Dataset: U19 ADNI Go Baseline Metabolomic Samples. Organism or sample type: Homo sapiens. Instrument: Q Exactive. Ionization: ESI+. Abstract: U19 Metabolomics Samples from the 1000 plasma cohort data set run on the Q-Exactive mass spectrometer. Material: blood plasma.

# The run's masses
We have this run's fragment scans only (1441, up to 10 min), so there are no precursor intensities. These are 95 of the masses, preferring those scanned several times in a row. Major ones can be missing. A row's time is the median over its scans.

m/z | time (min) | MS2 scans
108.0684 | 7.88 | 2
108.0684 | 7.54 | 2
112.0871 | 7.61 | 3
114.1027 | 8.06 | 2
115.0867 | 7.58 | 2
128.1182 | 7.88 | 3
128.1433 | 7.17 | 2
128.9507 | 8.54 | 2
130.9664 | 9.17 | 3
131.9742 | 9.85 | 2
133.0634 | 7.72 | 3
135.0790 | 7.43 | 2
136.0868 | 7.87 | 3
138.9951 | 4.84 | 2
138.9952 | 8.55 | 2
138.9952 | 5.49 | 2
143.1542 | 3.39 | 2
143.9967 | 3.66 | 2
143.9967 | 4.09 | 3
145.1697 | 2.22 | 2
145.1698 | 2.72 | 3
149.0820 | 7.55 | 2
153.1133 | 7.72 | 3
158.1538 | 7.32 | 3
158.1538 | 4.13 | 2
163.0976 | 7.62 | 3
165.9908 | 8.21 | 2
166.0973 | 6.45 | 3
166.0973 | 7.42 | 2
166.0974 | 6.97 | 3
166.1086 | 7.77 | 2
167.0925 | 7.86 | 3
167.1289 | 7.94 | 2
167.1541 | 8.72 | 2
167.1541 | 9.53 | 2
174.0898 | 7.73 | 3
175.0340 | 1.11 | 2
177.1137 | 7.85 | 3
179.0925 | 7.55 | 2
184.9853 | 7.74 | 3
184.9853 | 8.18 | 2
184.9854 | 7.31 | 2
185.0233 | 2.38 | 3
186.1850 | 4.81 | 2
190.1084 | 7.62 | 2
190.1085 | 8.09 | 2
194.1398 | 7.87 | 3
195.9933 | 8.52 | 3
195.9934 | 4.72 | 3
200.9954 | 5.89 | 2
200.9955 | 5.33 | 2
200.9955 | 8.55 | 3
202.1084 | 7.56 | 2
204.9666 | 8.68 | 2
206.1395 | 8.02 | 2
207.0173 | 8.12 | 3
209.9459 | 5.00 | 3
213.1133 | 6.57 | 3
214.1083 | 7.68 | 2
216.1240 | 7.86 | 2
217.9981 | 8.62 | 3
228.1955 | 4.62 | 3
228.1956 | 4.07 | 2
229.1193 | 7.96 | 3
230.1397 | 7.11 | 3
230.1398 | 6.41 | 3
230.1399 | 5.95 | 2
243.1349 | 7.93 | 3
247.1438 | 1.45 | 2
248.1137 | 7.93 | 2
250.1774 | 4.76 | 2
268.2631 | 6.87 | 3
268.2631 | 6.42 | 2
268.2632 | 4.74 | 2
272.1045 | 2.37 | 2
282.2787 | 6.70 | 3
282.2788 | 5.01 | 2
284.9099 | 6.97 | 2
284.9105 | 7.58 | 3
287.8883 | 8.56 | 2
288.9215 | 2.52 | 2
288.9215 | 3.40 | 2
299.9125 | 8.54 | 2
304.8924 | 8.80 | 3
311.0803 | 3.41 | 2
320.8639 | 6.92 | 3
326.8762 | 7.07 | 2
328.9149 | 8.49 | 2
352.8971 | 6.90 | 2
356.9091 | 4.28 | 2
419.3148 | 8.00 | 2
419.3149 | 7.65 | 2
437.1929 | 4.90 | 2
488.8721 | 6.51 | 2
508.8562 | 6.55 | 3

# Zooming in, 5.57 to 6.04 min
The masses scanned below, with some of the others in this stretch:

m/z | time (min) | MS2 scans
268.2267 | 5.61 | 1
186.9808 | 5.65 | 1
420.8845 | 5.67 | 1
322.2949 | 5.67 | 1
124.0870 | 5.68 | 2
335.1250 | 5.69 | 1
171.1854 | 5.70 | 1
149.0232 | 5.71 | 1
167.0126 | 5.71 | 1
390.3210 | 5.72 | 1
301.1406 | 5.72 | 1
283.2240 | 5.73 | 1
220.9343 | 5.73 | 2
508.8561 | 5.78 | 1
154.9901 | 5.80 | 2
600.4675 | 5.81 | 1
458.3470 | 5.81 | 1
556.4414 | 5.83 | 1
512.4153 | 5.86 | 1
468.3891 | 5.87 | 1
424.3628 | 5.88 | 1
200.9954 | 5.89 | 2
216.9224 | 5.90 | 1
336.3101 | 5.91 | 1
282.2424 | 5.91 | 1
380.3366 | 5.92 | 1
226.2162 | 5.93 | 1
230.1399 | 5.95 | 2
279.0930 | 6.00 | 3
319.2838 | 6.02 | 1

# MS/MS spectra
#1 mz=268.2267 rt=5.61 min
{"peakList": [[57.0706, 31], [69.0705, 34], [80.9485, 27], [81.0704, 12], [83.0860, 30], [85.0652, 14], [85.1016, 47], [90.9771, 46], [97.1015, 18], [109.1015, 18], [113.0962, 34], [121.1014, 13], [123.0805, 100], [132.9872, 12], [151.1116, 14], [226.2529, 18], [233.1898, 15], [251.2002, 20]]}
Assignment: C16H30NO2+; most likely C16H26O2 as [M+NH4]+. No structure assigned.
Peak formulas, by exact mass:
- 251.2002: C16H27O2+ (loss of NH3)
- 233.1898: C16H25O+ (loss of H2O + NH3)
- 151.1116: C10H15O+
- 123.0805: C8H11O+
- 121.1014: C9H13+
- 113.0962: C7H13O+
- 109.1015: C8H13+
- 97.1015: C7H13+
- 85.1016: C6H13+
- 85.0652: C5H9O+
- 83.0860: C6H11+
- 81.0704: C6H9+
- 69.0705: C5H9+
- 57.0706: C4H9+

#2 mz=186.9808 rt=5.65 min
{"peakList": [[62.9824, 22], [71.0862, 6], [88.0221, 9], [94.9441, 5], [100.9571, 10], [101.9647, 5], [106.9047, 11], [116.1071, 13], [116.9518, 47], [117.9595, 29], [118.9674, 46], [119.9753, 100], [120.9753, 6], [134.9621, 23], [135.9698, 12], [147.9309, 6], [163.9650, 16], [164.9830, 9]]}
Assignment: Likely inorganic or metal-containing ion.

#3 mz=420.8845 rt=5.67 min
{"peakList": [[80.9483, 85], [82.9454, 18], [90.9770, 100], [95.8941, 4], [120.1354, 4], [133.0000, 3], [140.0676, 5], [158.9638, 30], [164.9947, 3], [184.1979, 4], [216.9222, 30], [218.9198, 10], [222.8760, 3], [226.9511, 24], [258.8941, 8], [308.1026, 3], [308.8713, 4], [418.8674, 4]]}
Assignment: Likely inorganic or metal-containing ion.

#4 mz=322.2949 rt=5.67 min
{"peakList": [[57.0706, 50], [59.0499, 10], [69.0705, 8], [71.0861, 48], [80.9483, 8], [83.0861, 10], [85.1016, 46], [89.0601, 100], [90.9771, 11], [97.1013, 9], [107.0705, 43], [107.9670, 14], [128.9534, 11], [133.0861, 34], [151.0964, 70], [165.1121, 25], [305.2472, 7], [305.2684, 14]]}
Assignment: [M+NH4]+ of C17H36O4; a weak lead is 2-[2-(2-undecoxyethoxy)ethoxy]ethanol, CCCCCCCCCCCOCCOCCOCCO or something close to it. Likely class: Organooxygen compounds.
Peak formulas, by exact mass:
- 305.2684: C17H37O4+ (loss of NH3)
- 165.1121: C7H17O4+
- 151.0964: C6H15O4+
- 107.0705: C4H11O3+
- 97.1013: C7H13+
- 85.1016: C6H13+
- 83.0861: C6H11+
- 71.0861: C5H11+
- 69.0705: C5H9+
- 59.0499: C3H7O+
- 57.0706: C4H9+

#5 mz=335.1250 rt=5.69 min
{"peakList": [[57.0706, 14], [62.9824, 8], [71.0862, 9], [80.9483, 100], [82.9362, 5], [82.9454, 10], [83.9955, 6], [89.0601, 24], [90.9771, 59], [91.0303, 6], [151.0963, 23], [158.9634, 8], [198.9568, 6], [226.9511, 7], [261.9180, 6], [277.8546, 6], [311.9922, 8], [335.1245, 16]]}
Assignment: The ion is C19H20NaO4+. Another ion of the same compound would help confirm this. Much of the strong signal is not assigned to this ion.

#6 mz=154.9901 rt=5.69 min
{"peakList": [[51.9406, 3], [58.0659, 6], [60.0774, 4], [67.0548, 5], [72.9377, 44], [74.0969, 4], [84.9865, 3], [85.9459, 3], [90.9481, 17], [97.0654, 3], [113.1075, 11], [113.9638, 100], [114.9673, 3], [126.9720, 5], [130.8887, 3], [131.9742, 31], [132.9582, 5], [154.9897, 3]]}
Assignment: Likely inorganic or metal-containing ion.

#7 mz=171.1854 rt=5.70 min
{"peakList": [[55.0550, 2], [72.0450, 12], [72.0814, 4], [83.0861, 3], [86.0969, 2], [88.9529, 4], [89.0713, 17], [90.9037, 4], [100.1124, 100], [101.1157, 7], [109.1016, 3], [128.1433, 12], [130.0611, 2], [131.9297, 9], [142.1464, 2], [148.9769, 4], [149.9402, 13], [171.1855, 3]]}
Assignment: C10H23N2+; most likely C10H22N2 as [M+H]+. No structure assigned.
Peak formulas, by exact mass:
- 171.1855: C10H23N2+ precursor
- 128.1433: C8H18N+ (loss of C2H5N)
- 100.1124: C6H14N+ (loss of C4H9N)
- 72.0814: C4H10N+ (loss of C6H13N)

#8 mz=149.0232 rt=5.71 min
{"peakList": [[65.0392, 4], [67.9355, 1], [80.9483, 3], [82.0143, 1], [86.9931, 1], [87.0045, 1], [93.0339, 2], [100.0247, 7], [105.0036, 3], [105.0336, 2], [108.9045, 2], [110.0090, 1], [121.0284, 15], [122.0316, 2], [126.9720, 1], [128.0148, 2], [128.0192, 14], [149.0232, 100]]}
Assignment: The ion is C8H5O3+. Possibly formed in the source.

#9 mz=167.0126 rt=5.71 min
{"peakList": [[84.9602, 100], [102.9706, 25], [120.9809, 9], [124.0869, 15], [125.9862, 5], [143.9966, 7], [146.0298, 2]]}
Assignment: Probably not a sample metabolite as such: calcium adduct ion, CaC5H7N2O2+.

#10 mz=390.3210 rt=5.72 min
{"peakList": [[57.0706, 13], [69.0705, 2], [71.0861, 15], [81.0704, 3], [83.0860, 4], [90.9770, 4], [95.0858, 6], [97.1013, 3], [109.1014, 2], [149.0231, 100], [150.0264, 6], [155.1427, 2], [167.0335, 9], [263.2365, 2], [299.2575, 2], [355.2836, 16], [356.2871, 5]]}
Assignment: The ion is C21H44NO5+.

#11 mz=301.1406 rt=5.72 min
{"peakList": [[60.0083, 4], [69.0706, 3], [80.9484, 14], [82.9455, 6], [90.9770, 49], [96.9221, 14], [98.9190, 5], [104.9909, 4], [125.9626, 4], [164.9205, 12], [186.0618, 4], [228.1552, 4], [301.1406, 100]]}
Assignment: Tentative composition C16H22NaO4+. A better scan would help confirm this.

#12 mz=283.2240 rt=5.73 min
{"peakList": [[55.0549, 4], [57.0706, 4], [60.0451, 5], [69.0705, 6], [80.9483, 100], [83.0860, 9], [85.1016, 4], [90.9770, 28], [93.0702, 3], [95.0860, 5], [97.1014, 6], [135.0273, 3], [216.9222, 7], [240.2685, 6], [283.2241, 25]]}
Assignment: Tentative composition C15H32NaO3+. Another ion of the same compound would help confirm this. Much of the strong signal is not assigned to this ion.

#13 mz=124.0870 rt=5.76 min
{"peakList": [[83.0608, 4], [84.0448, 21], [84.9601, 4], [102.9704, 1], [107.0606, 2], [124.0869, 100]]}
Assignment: Tentative composition C6H10N3+.

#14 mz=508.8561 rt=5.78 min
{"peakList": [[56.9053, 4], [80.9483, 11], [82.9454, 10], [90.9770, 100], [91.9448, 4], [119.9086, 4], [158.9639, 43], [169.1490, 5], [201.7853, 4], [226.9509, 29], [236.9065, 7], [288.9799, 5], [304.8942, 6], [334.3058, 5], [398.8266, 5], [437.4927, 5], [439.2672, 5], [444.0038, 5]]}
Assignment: Likely inorganic or metal-containing ion.

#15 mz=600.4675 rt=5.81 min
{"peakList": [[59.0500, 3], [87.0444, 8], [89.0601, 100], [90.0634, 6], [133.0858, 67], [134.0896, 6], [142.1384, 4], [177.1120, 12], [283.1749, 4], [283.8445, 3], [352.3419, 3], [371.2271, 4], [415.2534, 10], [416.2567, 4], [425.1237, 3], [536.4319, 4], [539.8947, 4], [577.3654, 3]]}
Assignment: [M+NH4]+ of C30H62O10; probably Polidocanol, CCCCCCCCCCCCOCCOCCOCCOCCOCCOCCOCCOCCOCCO or a near isomer. Likely class: Organooxygen compounds.
Peak formulas, by exact mass:
- 415.2534: C18H39O10+
- 177.1120: C8H17O4+
- 133.0858: C6H13O3+
- 89.0601: C4H9O2+
- 87.0444: C4H7O2+

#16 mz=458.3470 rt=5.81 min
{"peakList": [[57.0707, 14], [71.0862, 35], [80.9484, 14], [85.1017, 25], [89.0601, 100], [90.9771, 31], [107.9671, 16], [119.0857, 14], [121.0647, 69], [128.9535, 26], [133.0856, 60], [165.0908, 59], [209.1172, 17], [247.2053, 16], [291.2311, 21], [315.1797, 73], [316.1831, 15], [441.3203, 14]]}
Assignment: [M+NH4]+ of C25H44O6; a weak lead is CCCCCCCCCc1ccc(OCCOCCOCCOCCOCCO)cc1 or something close to it.
Ranked candidates for C25H44O6 [M+NH4]+:
- CCCCCCCCCc1ccc(OCCOCCOCCOCCOCCO)cc1, p=17%
- CCCCCCC(C)(C)c1ccc(OCCOCCOCCOCCOCCO)cc1, p=13%
- other, p=70%
Peak formulas, by exact mass:
- 441.3203: C25H45O6+ (loss of NH3)
- 315.1797: C16H27O6+
- 247.2053: C17H27O+
- 209.1172: C12H17O3+
- 165.0908: C10H13O2+
- 121.0647: C8H9O+
- 119.0857: C9H11+
- 85.1017: C6H13+
- 71.0862: C5H11+
- 57.0707: C4H9+

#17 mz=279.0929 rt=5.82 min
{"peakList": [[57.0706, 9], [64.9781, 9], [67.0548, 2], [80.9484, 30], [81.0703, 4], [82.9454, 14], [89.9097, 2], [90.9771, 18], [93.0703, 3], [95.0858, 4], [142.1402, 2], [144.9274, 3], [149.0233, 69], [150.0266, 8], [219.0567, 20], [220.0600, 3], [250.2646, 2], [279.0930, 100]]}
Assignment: The ion is C18H16OP+. Much of the strong signal is not assigned to this ion.

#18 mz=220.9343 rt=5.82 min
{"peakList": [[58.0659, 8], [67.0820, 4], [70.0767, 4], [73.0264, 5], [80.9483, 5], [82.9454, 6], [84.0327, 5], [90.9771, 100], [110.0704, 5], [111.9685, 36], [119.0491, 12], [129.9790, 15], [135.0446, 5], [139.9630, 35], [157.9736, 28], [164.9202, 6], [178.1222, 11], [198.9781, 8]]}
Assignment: Likely inorganic or metal-containing ion.

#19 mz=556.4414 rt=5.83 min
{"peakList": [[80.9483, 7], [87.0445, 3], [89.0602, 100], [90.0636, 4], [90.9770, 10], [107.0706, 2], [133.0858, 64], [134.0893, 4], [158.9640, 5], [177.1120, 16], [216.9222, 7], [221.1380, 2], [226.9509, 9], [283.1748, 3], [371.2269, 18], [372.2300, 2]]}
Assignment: [M+NH4]+ of C28H58O9; probably Octaethylene glycol monododecyl ether, CCCCCCCCCCCCOCCOCCOCCOCCOCCOCCOCCOCCO or a near isomer. Likely class: Organooxygen compounds.
Peak formulas, by exact mass:
- 371.2269: C16H35O9+
- 177.1120: C8H17O4+
- 133.0858: C6H13O3+
- 89.0602: C4H9O2+

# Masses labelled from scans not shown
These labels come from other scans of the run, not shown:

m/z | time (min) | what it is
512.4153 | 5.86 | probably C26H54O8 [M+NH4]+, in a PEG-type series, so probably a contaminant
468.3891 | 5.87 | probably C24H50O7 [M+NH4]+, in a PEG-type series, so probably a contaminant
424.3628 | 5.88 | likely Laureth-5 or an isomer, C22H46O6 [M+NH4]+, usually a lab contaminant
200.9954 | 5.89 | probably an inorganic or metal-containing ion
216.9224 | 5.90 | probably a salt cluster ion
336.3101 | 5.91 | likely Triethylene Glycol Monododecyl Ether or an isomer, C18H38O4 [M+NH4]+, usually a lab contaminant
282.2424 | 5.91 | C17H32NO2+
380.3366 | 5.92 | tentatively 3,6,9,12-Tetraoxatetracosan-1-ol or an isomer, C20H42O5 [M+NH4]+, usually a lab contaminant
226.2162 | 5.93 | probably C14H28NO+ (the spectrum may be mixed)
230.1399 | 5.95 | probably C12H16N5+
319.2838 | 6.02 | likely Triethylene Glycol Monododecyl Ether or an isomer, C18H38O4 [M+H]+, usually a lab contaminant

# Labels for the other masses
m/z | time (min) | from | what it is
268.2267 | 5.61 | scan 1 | probably C16H26O2 [M+NH4]+
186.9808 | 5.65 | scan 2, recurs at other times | probably an inorganic or metal-containing ion (perhaps background, or a peak's tail)
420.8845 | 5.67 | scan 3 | probably an inorganic or metal-containing ion
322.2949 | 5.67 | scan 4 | tentatively 2-[2-(2-undecoxyethoxy)ethoxy]ethanol or an isomer, C17H36O4 [M+NH4]+, usually a lab contaminant
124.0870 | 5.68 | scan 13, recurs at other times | tentatively C6H10N3+ (perhaps background, or a peak's tail)
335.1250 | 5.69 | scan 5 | probably C19H20NaO4+ (the spectrum may be mixed)
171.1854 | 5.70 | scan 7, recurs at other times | probably C10H22N2 [M+H]+ (perhaps background, or a peak's tail)
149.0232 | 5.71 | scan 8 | probably C8H5O3+
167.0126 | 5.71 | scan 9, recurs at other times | probably a calcium adduct ion (perhaps background, or a peak's tail)
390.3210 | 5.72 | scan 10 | probably C21H44NO5+
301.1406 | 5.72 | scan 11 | tentatively C16H22NaO4+
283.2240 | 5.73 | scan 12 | tentatively C15H32NaO3+ (the spectrum may be mixed)
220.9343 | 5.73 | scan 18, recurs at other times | probably an inorganic or metal-containing ion (perhaps background, or a peak's tail)
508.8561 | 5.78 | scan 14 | probably an inorganic or metal-containing ion
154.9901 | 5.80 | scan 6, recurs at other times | probably an inorganic or metal-containing ion (perhaps background, or a peak's tail)
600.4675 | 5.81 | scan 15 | likely Polidocanol or an isomer, C30H62O10 [M+NH4]+, usually a lab contaminant
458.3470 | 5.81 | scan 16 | tentatively CCCCCCCCCc1ccc(OCCOCCOCCOCCOCCO)cc1 or an isomer, C25H44O6 [M+NH4]+, usually a lab contaminant
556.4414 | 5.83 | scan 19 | likely Octaethylene glycol monododecyl ether or an isomer, C28H58O9 [M+NH4]+, usually a lab contaminant
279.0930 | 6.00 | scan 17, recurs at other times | probably C18H16OP+ (the spectrum may be mixed) (perhaps background, or a peak's tail)